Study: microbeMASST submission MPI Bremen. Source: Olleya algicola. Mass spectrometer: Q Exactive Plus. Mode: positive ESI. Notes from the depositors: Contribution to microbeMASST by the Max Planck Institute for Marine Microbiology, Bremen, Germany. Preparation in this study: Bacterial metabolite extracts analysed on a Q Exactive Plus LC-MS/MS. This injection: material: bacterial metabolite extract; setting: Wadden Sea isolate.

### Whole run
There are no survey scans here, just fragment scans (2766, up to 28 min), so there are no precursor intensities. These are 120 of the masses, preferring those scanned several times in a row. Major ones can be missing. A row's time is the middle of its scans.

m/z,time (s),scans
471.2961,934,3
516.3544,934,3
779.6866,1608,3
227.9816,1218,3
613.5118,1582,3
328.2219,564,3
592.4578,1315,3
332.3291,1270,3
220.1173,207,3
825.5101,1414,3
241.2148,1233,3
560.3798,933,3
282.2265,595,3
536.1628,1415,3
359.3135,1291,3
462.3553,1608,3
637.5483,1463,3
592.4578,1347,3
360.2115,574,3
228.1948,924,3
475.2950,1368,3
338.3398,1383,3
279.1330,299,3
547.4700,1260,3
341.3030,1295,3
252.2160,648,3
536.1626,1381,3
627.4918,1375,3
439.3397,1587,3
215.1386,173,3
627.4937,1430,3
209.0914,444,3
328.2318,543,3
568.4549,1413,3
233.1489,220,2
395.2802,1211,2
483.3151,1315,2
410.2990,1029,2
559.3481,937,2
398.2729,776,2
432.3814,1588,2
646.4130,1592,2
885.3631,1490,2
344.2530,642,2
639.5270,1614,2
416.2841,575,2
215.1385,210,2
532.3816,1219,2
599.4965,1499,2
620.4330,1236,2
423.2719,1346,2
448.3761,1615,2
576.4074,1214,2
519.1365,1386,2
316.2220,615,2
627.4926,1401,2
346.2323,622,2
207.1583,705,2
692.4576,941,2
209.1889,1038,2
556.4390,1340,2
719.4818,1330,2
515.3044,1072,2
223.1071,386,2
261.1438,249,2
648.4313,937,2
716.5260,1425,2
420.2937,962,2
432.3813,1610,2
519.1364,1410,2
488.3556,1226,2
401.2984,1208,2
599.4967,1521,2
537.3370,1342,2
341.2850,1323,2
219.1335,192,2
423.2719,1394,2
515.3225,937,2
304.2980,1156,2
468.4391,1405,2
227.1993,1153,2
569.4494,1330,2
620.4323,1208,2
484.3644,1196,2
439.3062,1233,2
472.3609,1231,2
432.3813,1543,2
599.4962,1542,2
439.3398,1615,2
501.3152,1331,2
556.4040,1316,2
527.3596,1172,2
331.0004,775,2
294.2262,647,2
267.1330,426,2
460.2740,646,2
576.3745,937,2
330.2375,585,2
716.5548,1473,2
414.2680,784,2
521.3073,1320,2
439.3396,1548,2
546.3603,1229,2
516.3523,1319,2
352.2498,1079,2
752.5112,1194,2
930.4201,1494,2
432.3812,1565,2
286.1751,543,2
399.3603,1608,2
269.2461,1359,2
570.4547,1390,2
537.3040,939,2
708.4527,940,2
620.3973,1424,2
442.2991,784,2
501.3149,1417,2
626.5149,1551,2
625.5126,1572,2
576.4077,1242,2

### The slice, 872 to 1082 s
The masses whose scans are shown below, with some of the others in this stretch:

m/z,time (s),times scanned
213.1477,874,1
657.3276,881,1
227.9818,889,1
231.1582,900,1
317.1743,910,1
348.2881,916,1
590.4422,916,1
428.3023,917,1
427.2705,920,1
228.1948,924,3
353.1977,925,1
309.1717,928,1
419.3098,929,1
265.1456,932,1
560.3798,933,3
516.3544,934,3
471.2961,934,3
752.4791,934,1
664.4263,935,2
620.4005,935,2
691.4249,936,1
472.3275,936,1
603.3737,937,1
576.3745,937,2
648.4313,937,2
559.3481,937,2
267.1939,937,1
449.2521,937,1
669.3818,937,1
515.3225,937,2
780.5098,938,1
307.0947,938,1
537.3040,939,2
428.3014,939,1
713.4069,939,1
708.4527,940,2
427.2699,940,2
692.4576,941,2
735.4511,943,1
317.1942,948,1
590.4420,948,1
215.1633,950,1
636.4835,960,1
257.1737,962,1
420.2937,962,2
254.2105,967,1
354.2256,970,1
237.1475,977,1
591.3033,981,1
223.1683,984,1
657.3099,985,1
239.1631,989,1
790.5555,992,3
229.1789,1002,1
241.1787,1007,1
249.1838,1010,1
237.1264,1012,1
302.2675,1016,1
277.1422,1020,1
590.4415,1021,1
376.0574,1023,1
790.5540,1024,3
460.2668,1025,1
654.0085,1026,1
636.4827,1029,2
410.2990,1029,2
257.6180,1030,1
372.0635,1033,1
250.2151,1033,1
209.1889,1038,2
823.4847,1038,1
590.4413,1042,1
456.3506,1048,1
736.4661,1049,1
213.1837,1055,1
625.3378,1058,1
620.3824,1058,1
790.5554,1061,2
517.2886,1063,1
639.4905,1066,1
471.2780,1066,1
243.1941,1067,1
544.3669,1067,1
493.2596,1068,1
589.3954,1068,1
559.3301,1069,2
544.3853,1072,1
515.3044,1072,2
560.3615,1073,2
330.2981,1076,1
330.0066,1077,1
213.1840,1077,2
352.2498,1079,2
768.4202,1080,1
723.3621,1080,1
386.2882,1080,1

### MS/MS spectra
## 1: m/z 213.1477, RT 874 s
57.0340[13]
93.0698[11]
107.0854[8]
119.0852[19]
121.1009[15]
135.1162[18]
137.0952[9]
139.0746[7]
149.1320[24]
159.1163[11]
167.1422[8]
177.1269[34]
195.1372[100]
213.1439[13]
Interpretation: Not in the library, but it fragments like Loliolide (CC1(C)CC(O)CC2(C)OC(=O)C=C12) offset by +16.0313 = +CH4. That gives C12H20O3 ([M+H]+). The link is tentative.
Annotated peaks: 195.1372: C12H19O2+ (loss of H2O); 177.1269: C12H17O+ (loss of 2 H2O); 167.1422: C11H19O+ (loss of CH2O2); 159.1163: C12H15+ (loss of 3 H2O); 149.1320: C11H17+ (loss of CH2O2 + H2O); 139.0746: C8H11O2+ (loss of C4H10O); 137.0952: C9H13O+ (loss of C3H8O2); 135.1162: C10H15+ (loss of C2H6O3); 121.1009: C9H13+ (loss of C3H8O3); 119.0852: C9H11+; 107.0854: C8H11+ (loss of C4H10O3); 93.0698: C7H9+ (loss of C5H12O3)

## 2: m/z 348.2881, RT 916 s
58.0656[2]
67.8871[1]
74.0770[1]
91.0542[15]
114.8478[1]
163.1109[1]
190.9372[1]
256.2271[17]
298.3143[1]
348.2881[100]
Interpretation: Likely formula C22H38NO2 ([M]+, ion C22H38NO2+). Likely class: Benzene and substituted derivatives.
Annotated peaks: 348.2881: C22H38NO2+ (precursor); 256.2271: C15H30NO2+ (loss of C7H8); 163.1109: C11H15O+ (loss of C11H23NO); 91.0542: C7H7+; 58.0656: C3H8N+
Chance of each structure for C22H38NO2 [M]+: C[N+](C)(CCCCCCCCCCCCC(=O)O)Cc1ccccc1 (in silico) 16%; Benzyl-(1-methoxycarbonyl-undecyl)-dimethyl-ammonium, CCCCCCCCCCC(C(=O)OC)[N+](C)(C)Cc1ccccc1 7%; none of these 77%

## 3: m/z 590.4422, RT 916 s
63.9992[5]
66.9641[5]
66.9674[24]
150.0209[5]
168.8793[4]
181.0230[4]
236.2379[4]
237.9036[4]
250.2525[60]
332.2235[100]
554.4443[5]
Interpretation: Tentatively CC(C)CCCCCCCCCC=CC(O)C(CS(=O)(=O)O)NC(=O)C(O)CCCCCCCCCCC(C)C or a related isomer (C32H63NO6S, [M+H]+). Likely class: Fatty Acyls.
Annotated peaks: 332.2235: C17H34NO3S+; 250.2525: C17H32N+; 236.2379: C16H30N+; 150.0209: C4H8NO3S+
Chance of each structure: CC(C)CCCCCCCCCC=CC(O)C(CS(=O)(=O)O)NC(=O)C(O)CCCCCCCCCCC(C)C as [M+H]+ 25%; CCCCCCCCCCCCC=CC(O)C(CS(=O)(=O)O)NC(=O)C(O)CCCCCCCCCCCCC as [M+H]+ 10%; RIF-1, CC(C)CCCCCCCCCCC(O)C(=O)NC(CS(=O)(=O)O)C(O)CC(O)CCCCCCCCCC(C)C as [M+H-H2O]+ 3%; none of these 62%

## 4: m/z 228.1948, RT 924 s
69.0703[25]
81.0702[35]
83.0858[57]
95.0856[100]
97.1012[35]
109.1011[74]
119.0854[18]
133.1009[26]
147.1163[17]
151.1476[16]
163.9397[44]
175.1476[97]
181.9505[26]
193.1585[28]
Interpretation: The ion is C13H26NO2+. Likely class: Fatty Acyls.
Annotated peaks: 193.1585: C13H21O+ (loss of H2O + NH3); 175.1476: C13H19+ (loss of 2 H2O + NH3); 151.1476: C11H19+ (loss of C2H7NO2); 147.1163: C11H15+; 133.1009: C10H13+; 119.0854: C9H11+; 109.1011: C8H13+ (loss of C5H13NO2); 97.1012: C7H13+ (loss of C6H13NO2); 95.0856: C7H11+ (loss of C6H15NO2); 83.0858: C6H11+ (loss of C7H15NO2); 81.0702: C6H9+ (loss of C7H17NO2); 69.0703: C5H9+ (loss of C8H17NO2)

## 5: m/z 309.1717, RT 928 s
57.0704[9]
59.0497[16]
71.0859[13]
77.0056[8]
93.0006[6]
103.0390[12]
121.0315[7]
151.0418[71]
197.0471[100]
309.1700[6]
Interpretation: The ion is best explained as C14H29O5S+.
Annotated peaks: 309.1700: C14H29O5S+ (precursor); 197.0471: C6H13O5S+ (loss of C8H16); 151.0418: C5H11O3S+ (loss of C9H18O2); 121.0315: C4H9O2S+ (loss of C10H20O3); 103.0390: C4H7O3+; 93.0006: C2H5O2S+; 77.0056: C2H5OS+; 71.0859: C5H11+; 59.0497: C3H7O+; 57.0704: C4H9+

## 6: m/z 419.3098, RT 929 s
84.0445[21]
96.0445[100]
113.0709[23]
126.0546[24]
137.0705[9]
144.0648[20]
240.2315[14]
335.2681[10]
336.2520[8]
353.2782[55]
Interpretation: Best ion formula, uncertain: C21H43N2O6+.
Annotated peaks: 353.2782: C20H37N2O3+; 336.2520: C20H34NO3+; 335.2681: C20H35N2O2+; 240.2315: C15H30NO+ (loss of C6H13NO5); 144.0648: C6H10NO3+; 137.0705: C7H9N2O+; 126.0546: C6H8NO2+; 113.0709: C5H9N2O+; 96.0445: C5H6NO+; 84.0445: C4H6NO+

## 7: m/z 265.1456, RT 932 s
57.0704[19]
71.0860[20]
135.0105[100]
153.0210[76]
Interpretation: Likely formula C12H24O4S ([M+H]+, ion C12H25O4S+).
Annotated peaks: 153.0210: C4H9O4S+ (loss of C8H16); 135.0105: C4H7O3S+ (loss of C8H18O); 71.0860: C5H11+ (loss of C7H14O4S); 57.0704: C4H9+

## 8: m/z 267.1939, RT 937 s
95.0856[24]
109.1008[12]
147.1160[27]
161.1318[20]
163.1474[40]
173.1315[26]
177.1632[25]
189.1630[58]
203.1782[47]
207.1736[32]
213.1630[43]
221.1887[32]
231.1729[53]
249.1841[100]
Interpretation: Likely formula C16H26O3 ([M+H]+, ion C16H27O3+).
Annotated peaks: 249.1841: C16H25O2+ (loss of H2O); 231.1729: C16H23O+ (loss of 2 H2O); 221.1887: C15H25O+ (loss of CH2O2); 213.1630: C16H21+ (loss of 3 H2O); 207.1736: C14H23O+ (loss of C2H4O2); 203.1782: C15H23+ (loss of CH2O2 + H2O); 189.1630: C14H21+ (loss of C2H6O3); 177.1632: C13H21+ (loss of C3H6O3); 173.1315: C13H17+; 163.1474: C12H19+ (loss of C4H8O3); 161.1318: C12H17+ (loss of C4H10O3); 147.1160: C11H15+ (loss of C5H12O3); 109.1008: C8H13+ (loss of C8H14O3); 95.0856: C7H11+ (loss of C9H16O3)

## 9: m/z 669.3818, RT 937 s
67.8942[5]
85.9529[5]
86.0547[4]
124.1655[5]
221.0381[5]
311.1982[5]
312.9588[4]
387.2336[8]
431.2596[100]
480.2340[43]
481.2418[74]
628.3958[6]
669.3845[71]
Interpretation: Candidate ion formulas, none certain: C33H58NaO12+ 0.12.

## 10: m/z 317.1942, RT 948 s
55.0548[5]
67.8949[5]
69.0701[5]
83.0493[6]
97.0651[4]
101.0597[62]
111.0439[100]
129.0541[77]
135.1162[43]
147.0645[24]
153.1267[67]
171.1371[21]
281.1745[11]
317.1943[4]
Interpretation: Likely formula C16H28O6 ([M+H]+, ion C16H29O6+).
Annotated peaks: 317.1943: C16H29O6+ (precursor); 281.1745: C16H25O4+ (loss of 2 H2O); 171.1371: C10H19O2+ (loss of C6H10O4); 153.1267: C10H17O+ (loss of C6H12O5); 147.0645: C6H11O4+ (loss of C10H18O2); 135.1162: C10H15+ (loss of C6H14O6); 129.0541: C6H9O3+ (loss of C10H20O3); 111.0439: C6H7O2+; 101.0597: C5H9O2+; 97.0651: C6H9O+; 83.0493: C5H7O+; 69.0701: C5H9+; 55.0548: C4H7+

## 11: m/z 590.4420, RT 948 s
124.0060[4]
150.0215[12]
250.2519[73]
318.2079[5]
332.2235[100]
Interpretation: Tentatively CC(C)CCCCCCCCCC=CC(O)C(CS(=O)(=O)O)NC(=O)C(O)CCCCCCCCCCC(C)C or a related isomer (C32H63NO6S, [M+H]+). Likely class: Fatty Acyls.
Annotated peaks: 332.2235: C17H34NO3S+; 318.2079: C16H32NO3S+; 250.2519: C17H32N+; 150.0215: C4H8NO3S+; 124.0060: C2H6NO3S+
Chance of each structure: CC(C)CCCCCCCCCC=CC(O)C(CS(=O)(=O)O)NC(=O)C(O)CCCCCCCCCCC(C)C as [M+H]+ 26%; CCCCCCCCCCCCC=CC(O)C(CS(=O)(=O)O)NC(=O)C(O)CCCCCCCCCCCCC as [M+H]+ 10%; RIF-1, CC(C)CCCCCCCCCCC(O)C(=O)NC(CS(=O)(=O)O)C(O)CC(O)CCCCCCCCCC(C)C as [M+H-H2O]+ 3%; none of these 61%

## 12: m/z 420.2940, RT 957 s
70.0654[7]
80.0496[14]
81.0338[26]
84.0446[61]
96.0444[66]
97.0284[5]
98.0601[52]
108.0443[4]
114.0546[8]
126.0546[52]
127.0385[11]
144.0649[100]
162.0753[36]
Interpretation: Likely formula C21H41NO7 ([M+H]+, ion C21H42NO7+).
Annotated peaks: 162.0753: C6H12NO4+; 144.0649: C6H10NO3+; 127.0385: C6H7O3+; 126.0546: C6H8NO2+; 114.0546: C5H8NO2+; 108.0443: C6H6NO+; 98.0601: C5H8NO+; 97.0284: C5H5O2+; 96.0444: C5H6NO+; 84.0446: C4H6NO+; 81.0338: C5H5O+; 80.0496: C5H6N+; 70.0654: C4H8N+
Chance of each structure for C21H41NO7 [M+H]+: CCCCCCCCCCCCCCOC(=O)NC1C(O)OC(CO)C(O)C1O 24%; CCCCCCCCCCCCCCOC(=O)NC(C=O)C(O)C(O)C(O)CO 11%; CCCCCCCCCCCCC(O)CC(=O)NC1C(O)OC(CO)C(O)C1O (in silico) 5%; none of these 60%

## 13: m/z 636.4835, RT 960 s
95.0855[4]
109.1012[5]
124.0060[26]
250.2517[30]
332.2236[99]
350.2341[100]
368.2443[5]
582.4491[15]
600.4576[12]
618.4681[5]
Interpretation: Best ion formula, uncertain: C34H70NO7S+.
Annotated peaks: 368.2443: C17H38NO5S+; 350.2341: C17H36NO4S+; 332.2236: C17H34NO3S+; 250.2517: C17H32N+; 124.0060: C2H6NO3S+; 109.1012: C8H13+; 95.0855: C7H11+

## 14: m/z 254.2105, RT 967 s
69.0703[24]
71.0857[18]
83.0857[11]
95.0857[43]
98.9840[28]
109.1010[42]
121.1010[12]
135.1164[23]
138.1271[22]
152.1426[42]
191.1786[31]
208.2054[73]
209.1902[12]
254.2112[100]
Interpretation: The ion is C15H28NO2+.
Annotated peaks: 254.2112: C15H28NO2+ (precursor); 209.1902: C14H25O+ (loss of CH3NO); 208.2054: C14H26N+ (loss of CH2O2); 191.1786: C14H23+ (loss of CH5NO2); 152.1426: C10H18N+ (loss of C5H10O2); 138.1271: C9H16N+ (loss of C6H12O2); 135.1164: C10H15+ (loss of C5H13NO2); 121.1010: C9H13+ (loss of C6H15NO2); 109.1010: C8H13+ (loss of C7H15NO2); 95.0857: C7H11+ (loss of C8H17NO2); 83.0857: C6H11+ (loss of C9H17NO2); 71.0857: C5H11+ (loss of C10H17NO2); 69.0703: C5H9+ (loss of C10H19NO2)

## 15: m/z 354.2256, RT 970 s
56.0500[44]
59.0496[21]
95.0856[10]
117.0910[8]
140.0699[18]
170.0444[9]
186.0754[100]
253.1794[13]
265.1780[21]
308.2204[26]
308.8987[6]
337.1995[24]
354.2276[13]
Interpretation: The ion is C19H32NO5+.
Annotated peaks: 354.2276: C19H32NO5+ (precursor); 337.1995: C19H29O5+ (loss of NH3); 308.2204: C18H30NO3+ (loss of CH2O2); 265.1780: C16H25O3+ (loss of C3H7NO2); 253.1794: C15H25O3+ (loss of C4H7NO2); 186.0754: C8H12NO4+ (loss of C11H20O); 170.0444: C7H8NO4+ (loss of C12H24O); 140.0699: C7H10NO2+; 117.0910: C6H13O2+; 95.0856: C7H11+; 59.0496: C3H7O+; 56.0500: C3H6N+

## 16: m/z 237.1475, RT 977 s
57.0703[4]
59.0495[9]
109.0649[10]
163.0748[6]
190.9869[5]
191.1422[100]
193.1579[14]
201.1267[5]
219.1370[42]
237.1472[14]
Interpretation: Likely formula C14H20O3 ([M+H]+, ion C14H21O3+).
Annotated peaks: 237.1472: C14H21O3+ (precursor); 219.1370: C14H19O2+ (loss of H2O); 201.1267: C14H17O+ (loss of 2 H2O); 193.1579: C13H21O+ (loss of CO2); 191.1422: C13H19O+ (loss of CH2O2); 163.0748: C10H11O2+ (loss of C4H10O); 109.0649: C7H9O+ (loss of C7H12O2); 59.0495: C3H7O+ (loss of C11H14O2); 57.0703: C4H9+ (loss of C10H12O3)

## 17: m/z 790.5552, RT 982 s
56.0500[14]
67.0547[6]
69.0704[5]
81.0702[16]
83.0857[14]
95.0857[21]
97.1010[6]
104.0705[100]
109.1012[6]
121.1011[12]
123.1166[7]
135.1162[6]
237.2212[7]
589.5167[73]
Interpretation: Likely the lipid PS 36:1 (C42H80NO10P, [M+H]+).
Annotated peaks: 589.5167: C38H69O4+; 237.2212: C16H29O+; 135.1162: C10H15+; 123.1166: C9H15+; 121.1011: C9H13+; 109.1012: C8H13+; 104.0705: C4H10NO2+; 97.1010: C7H13+; 95.0857: C7H11+; 83.0857: C6H11+; 81.0702: C6H9+; 69.0704: C5H9+; 67.0547: C5H7+; 56.0500: C3H6N+

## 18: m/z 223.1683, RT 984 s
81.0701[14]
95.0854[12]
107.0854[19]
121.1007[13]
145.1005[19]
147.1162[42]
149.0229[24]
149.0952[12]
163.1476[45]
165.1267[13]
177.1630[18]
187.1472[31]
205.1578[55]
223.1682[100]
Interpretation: The ion is C14H23O2+.
Annotated peaks: 223.1682: C14H23O2+ (precursor); 205.1578: C14H21O+ (loss of H2O); 187.1472: C14H19+ (loss of 2 H2O); 177.1630: C13H21+ (loss of CH2O2); 165.1267: C11H17O+ (loss of C3H6O); 163.1476: C12H19+ (loss of C2H4O2); 149.0952: C10H13O+ (loss of C4H10O); 147.1162: C11H15+ (loss of C3H8O2); 145.1005: C11H13+; 121.1007: C9H13+ (loss of C5H10O2); 107.0854: C8H11+ (loss of C6H12O2); 95.0854: C7H11+ (loss of C7H12O2); 81.0701: C6H9+ (loss of C8H14O2)

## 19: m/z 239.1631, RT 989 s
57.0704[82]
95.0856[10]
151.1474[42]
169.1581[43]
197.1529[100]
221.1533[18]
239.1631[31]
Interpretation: The ion is C14H23O3+.
Annotated peaks: 239.1631: C14H23O3+ (precursor); 221.1533: C14H21O2+ (loss of H2O); 197.1529: C12H21O2+ (loss of C2H2O); 169.1581: C11H21O+ (loss of C3H2O2); 151.1474: C11H19+ (loss of C3H4O3); 95.0856: C7H11+ (loss of C7H12O3); 57.0704: C4H9+ (loss of C10H14O3)

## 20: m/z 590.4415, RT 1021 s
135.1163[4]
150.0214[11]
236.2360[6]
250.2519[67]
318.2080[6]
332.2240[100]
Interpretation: Tentatively CC(C)CCCCCCCCCC=CC(O)C(CS(=O)(=O)O)NC(=O)C(O)CCCCCCCCCCC(C)C or a related isomer (C32H63NO6S, [M+H]+). Likely class: Fatty Acyls.
Annotated peaks: 332.2240: C17H34NO3S+; 318.2080: C16H32NO3S+; 250.2519: C17H32N+; 236.2360: C16H30N+; 150.0214: C4H8NO3S+; 135.1163: C10H15+
Chance of each structure: CC(C)CCCCCCCCCC=CC(O)C(CS(=O)(=O)O)NC(=O)C(O)CCCCCCCCCCC(C)C as [M+H]+ 26%; CCCCCCCCCCCCC=CC(O)C(CS(=O)(=O)O)NC(=O)C(O)CCCCCCCCCCCCC as [M+H]+ 10%; RIF-1, CC(C)CCCCCCCCCCC(O)C(=O)NC(CS(=O)(=O)O)C(O)CC(O)CCCCCCCCCC(C)C as [M+H-H2O]+ 3%; none of these 61%

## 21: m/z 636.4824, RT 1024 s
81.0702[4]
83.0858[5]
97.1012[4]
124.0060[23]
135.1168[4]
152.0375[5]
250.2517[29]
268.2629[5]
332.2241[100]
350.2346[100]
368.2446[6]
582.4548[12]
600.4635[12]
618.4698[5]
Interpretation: Likely formula C34H69NO7S ([M+H]+, ion C34H70NO7S+).
Annotated peaks: 600.4635: C34H66NO5S+ (loss of 2 H2O); 582.4548: C34H64NO4S+ (loss of 3 H2O); 368.2446: C17H38NO5S+; 350.2346: C17H36NO4S+; 332.2241: C17H34NO3S+; 268.2629: C17H34NO+; 250.2517: C17H32N+; 152.0375: C4H10NO3S+; 135.1168: C10H15+; 124.0060: C2H6NO3S+; 97.1012: C7H13+; 83.0858: C6H11+; 81.0702: C6H9+

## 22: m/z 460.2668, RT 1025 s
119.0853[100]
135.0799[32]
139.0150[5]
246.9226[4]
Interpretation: Candidate ion formulas, none certain: C26H38NO6+ 0.66. Under C26H38NO6+: fragments: 135.0799 C9H11O+, 119.0853 C9H11+.

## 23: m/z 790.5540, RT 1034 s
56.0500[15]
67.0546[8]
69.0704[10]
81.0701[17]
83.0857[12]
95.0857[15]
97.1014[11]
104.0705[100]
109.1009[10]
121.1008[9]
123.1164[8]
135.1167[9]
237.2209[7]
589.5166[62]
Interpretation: Likely the lipid PS 36:1 (C42H80NO10P, [M+H]+).
Annotated peaks: 589.5166: C38H69O4+; 237.2209: C16H29O+; 135.1167: C10H15+; 123.1164: C9H15+; 121.1008: C9H13+; 109.1009: C8H13+; 104.0705: C4H10NO2+; 97.1014: C7H13+; 95.0857: C7H11+; 83.0857: C6H11+; 81.0701: C6H9+; 69.0704: C5H9+; 67.0546: C5H7+; 56.0500: C3H6N+

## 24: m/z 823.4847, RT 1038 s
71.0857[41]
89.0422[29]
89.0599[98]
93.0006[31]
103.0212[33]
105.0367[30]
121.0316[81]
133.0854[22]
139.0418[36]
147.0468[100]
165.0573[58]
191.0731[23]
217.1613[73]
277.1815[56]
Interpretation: By mass alone: 89.0599 C4H9O2+, 71.0857 C5H11+.

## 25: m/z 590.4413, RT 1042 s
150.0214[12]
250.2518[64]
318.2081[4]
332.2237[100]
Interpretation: Tentatively CC(C)CCCCCCCCCC=CC(O)C(CS(=O)(=O)O)NC(=O)C(O)CCCCCCCCCCC(C)C or a related isomer (C32H63NO6S, [M+H]+). Likely class: Fatty Acyls.
Annotated peaks: 332.2237: C17H34NO3S+; 318.2081: C16H32NO3S+; 250.2518: C17H32N+; 150.0214: C4H8NO3S+
Chance of each structure: CC(C)CCCCCCCCCC=CC(O)C(CS(=O)(=O)O)NC(=O)C(O)CCCCCCCCCCC(C)C as [M+H]+ 26%; CCCCCCCCCCCCC=CC(O)C(CS(=O)(=O)O)NC(=O)C(O)CCCCCCCCCCCCC as [M+H]+ 10%; RIF-1, CC(C)CCCCCCCCCCC(O)C(=O)NC(CS(=O)(=O)O)C(O)CC(O)CCCCCCCCCC(C)C as [M+H-H2O]+ 3%; none of these 61%

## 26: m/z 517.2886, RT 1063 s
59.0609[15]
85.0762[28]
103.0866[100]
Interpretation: By mass alone: 103.0866 C4H11N2O+, 85.0762 C4H9N2+, 59.0609 C2H7N2+. Candidate ion formulas, none certain: C28H41N2O7+ 0.22.

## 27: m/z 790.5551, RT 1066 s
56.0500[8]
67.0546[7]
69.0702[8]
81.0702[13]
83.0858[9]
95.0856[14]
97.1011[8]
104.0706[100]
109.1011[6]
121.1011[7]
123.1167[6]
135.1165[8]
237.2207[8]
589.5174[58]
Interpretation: Likely the lipid PS 36:1 (C42H80NO10P, [M+H]+).
Annotated peaks: 589.5174: C38H69O4+; 237.2207: C16H29O+; 135.1165: C10H15+; 123.1167: C9H15+; 121.1011: C9H13+; 109.1011: C8H13+; 104.0706: C4H10NO2+; 97.1011: C7H13+; 95.0856: C7H11+; 83.0858: C6H11+; 81.0702: C6H9+; 69.0702: C5H9+; 67.0546: C5H7+; 56.0500: C3H6N+

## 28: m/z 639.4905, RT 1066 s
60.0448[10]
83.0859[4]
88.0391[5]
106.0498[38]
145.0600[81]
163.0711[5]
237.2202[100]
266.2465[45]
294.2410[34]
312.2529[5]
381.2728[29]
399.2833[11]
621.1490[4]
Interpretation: Likely formula C36H66N2O7 ([M+H]+, ion C36H67N2O7+). Likely class: Carboxylic acids and derivatives.
Annotated peaks: 399.2833: C21H39N2O5+; 381.2728: C21H37N2O4+; 312.2529: C18H34NO3+; 294.2410: C18H32NO2+; 266.2465: C17H32NO+; 237.2202: C16H29O+; 163.0711: C5H11N2O4+; 145.0600: C5H9N2O3+; 106.0498: C3H8NO3+; 88.0391: C3H6NO2+; 83.0859: C6H11+; 60.0448: C2H6NO+

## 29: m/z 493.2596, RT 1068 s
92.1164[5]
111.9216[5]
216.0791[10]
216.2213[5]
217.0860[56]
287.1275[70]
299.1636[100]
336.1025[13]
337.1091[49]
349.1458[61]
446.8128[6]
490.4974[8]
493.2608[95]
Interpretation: Candidate ion formulas, none certain: C27H41O6S+ 0.23.

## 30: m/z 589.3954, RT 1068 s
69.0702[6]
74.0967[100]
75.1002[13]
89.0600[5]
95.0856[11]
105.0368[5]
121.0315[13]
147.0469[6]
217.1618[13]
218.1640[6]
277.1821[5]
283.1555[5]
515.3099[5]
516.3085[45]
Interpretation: By mass alone: 95.0856 C7H11+, 74.0967 C4H12N+, 69.0702 C5H9+.

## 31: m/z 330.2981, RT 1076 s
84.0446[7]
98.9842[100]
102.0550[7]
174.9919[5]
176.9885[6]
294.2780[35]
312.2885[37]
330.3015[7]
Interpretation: The ion is C19H40NO3+. Some main peaks are unassigned, so the spectrum may be mixed.

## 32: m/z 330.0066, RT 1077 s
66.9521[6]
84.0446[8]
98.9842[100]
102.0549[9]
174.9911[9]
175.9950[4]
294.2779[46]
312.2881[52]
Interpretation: By mass alone: 102.0549 C4H8NO2+, 84.0446 C4H6NO+.

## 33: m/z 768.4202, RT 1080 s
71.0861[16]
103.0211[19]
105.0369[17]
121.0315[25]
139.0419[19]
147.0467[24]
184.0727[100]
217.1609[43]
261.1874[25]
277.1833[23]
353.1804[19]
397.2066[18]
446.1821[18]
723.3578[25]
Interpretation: By mass alone: 71.0861 C5H11+.

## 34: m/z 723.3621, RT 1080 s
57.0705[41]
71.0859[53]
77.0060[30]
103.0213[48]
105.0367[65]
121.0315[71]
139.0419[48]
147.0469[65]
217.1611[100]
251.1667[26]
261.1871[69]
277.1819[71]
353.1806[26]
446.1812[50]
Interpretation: By mass alone: 71.0859 C5H11+, 57.0705 C4H9+.

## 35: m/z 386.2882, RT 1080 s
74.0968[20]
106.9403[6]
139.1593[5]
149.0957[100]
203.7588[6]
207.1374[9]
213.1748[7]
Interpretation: Best ion formula, uncertain: C21H40NO5+.
Annotated peaks: 207.1374: C13H19O2+; 149.0957: C10H13O+; 74.0968: C4H12N+

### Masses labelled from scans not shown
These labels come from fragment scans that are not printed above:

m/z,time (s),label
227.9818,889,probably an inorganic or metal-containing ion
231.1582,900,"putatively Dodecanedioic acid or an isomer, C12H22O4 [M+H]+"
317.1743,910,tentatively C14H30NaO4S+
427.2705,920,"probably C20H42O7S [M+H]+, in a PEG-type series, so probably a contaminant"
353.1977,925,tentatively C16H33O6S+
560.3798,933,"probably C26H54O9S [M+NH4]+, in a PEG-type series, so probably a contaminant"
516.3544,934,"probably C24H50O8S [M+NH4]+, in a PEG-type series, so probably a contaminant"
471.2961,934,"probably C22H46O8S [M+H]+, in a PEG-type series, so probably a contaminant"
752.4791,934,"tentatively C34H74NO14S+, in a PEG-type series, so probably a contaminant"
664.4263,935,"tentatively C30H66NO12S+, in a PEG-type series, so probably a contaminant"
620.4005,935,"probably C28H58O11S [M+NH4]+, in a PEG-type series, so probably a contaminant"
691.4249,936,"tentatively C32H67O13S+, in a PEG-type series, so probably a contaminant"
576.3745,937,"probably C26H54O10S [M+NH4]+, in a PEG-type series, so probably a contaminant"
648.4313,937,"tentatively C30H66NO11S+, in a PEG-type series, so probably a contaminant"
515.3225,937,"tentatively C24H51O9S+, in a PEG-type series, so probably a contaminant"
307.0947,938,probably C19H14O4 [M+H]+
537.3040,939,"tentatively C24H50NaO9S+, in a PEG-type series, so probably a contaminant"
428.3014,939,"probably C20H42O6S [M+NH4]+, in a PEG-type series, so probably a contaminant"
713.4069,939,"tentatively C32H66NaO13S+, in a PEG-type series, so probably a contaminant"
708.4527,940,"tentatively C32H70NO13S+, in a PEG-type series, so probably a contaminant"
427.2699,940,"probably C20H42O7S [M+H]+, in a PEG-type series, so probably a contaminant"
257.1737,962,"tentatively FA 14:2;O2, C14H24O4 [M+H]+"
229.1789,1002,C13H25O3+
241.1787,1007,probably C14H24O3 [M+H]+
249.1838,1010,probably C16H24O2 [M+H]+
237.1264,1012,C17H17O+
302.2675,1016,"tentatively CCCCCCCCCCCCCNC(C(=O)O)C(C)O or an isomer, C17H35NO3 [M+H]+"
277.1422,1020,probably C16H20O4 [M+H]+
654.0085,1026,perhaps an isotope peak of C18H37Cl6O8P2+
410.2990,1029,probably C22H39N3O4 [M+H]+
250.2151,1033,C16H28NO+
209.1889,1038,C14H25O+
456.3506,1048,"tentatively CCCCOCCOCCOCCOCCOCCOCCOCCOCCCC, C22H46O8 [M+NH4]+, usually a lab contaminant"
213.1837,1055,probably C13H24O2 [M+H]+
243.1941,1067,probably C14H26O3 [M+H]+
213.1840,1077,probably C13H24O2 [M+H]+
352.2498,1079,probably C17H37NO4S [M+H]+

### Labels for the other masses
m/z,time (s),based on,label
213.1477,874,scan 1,probably C12H20O3 [M+H]+
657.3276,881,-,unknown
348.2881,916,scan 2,probably C22H38NO2 [M]+
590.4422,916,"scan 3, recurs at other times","tentatively CC(C)CCCCCCCCCC=CC(O)C(CS(=O)(=O)O)NC(=O)C(O)CCCCCCCCCCC(C)C or an isomer, C32H63NO6S [M+H]+ (perhaps background, or a peak's tail)"
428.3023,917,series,"probably an ethoxylated polymer, in a series with steps of C2H4O"
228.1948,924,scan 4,C13H26NO2+
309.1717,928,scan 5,C14H29O5S+
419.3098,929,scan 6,tentatively C21H43N2O6+
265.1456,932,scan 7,probably C12H24O4S [M+H]+
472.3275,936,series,"probably an ethoxylated polymer, in a series with steps of C2H4O"
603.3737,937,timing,"probably [M+H]+ of the molecule that gives 620.4005 (C28H58O11S), in a PEG-type series, so probably a contaminant"
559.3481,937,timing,"probably [M+H]+ of the molecule that gives 576.3745 (C26H54O10S), in a PEG-type series, so probably a contaminant"
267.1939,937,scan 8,probably C16H26O3 [M+H]+
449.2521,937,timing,"probably [M+Na]+ of the molecule that gives 427.2699 (C20H42O7S), in a PEG-type series, so probably a contaminant"
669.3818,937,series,"probably an ethoxylated polymer, in a series with steps of C2H4O"
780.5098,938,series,"probably an ethoxylated polymer, in a series with steps of C2H4O"
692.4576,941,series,"probably an ethoxylated polymer, in a series with steps of C2H4O"
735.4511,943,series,"probably an ethoxylated polymer, in a series with steps of C2H4O"
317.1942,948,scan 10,probably C16H28O6 [M+H]+
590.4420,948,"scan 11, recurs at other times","tentatively CC(C)CCCCCCCCCC=CC(O)C(CS(=O)(=O)O)NC(=O)C(O)CCCCCCCCCCC(C)C or an isomer, C32H63NO6S [M+H]+ (perhaps background, or a peak's tail)"
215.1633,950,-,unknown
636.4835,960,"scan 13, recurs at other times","tentatively C34H70NO7S+ (perhaps background, or a peak's tail)"
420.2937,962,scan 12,probably C21H41NO7 [M+H]+
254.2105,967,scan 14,C15H28NO2+
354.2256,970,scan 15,C19H32NO5+
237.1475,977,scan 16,probably C14H20O3 [M+H]+
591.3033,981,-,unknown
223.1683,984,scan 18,C14H23O2+
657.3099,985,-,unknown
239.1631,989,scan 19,C14H23O3+
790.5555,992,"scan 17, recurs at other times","likely PS 36:1, C42H80NO10P [M+H]+ (perhaps background, or a peak's tail)"
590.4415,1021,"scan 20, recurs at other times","tentatively CC(C)CCCCCCCCCC=CC(O)C(CS(=O)(=O)O)NC(=O)C(O)CCCCCCCCCCC(C)C or an isomer, C32H63NO6S [M+H]+ (perhaps background, or a peak's tail)"
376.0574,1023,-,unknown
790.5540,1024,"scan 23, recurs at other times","likely PS 36:1, C42H80NO10P [M+H]+ (perhaps background, or a peak's tail)"
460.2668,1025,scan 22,unknown
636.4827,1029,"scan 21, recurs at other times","probably C34H69NO7S [M+H]+ (perhaps background, or a peak's tail)"
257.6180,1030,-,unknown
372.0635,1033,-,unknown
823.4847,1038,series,"probably an ethoxylated polymer, in a series with steps of C2H4O"
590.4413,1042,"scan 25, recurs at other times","tentatively CC(C)CCCCCCCCCC=CC(O)C(CS(=O)(=O)O)NC(=O)C(O)CCCCCCCCCCC(C)C or an isomer, C32H63NO6S [M+H]+ (perhaps background, or a peak's tail)"
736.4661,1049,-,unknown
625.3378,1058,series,"probably an ethoxylated polymer, in a series with steps of C2H4O"
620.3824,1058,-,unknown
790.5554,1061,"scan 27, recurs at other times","likely PS 36:1, C42H80NO10P [M+H]+ (perhaps background, or a peak's tail)"
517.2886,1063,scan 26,unknown
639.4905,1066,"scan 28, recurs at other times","probably C36H66N2O7 [M+H]+ (perhaps background, or a peak's tail)"
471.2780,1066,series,"probably an ethoxylated polymer, in a series with steps of C2H4O"
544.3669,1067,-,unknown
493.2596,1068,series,"probably an ethoxylated polymer, in a series with steps of C2H4O"
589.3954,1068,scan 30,unknown
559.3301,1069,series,"probably an ethoxylated polymer, in a series with steps of C2H4O"
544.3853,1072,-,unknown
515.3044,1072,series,"probably an ethoxylated polymer, in a series with steps of C2H4O"
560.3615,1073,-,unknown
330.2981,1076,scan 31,probably C19H40NO3+ (the spectrum may be mixed)
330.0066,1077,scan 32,unknown
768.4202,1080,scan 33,unknown
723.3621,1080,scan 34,unknown
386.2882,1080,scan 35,tentatively C21H40NO5+

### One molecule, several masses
- At 935 s, 2 masses probably come from one molecule, C28H58O11S, in a PEG-type series, so probably a contaminant: 620.4005 [M+NH4]+ and 603.3737 [M+H]+.
- At 937 s, 2 masses probably come from one molecule, C26H54O10S, in a PEG-type series, so probably a contaminant: 576.3745 [M+NH4]+ and 559.3481 [M+H]+.
- At 940 s, 2 masses probably come from one molecule, C20H42O7S, in a PEG-type series, so probably a contaminant: 427.2699 [M+H]+ and 449.2521 [M+Na]+.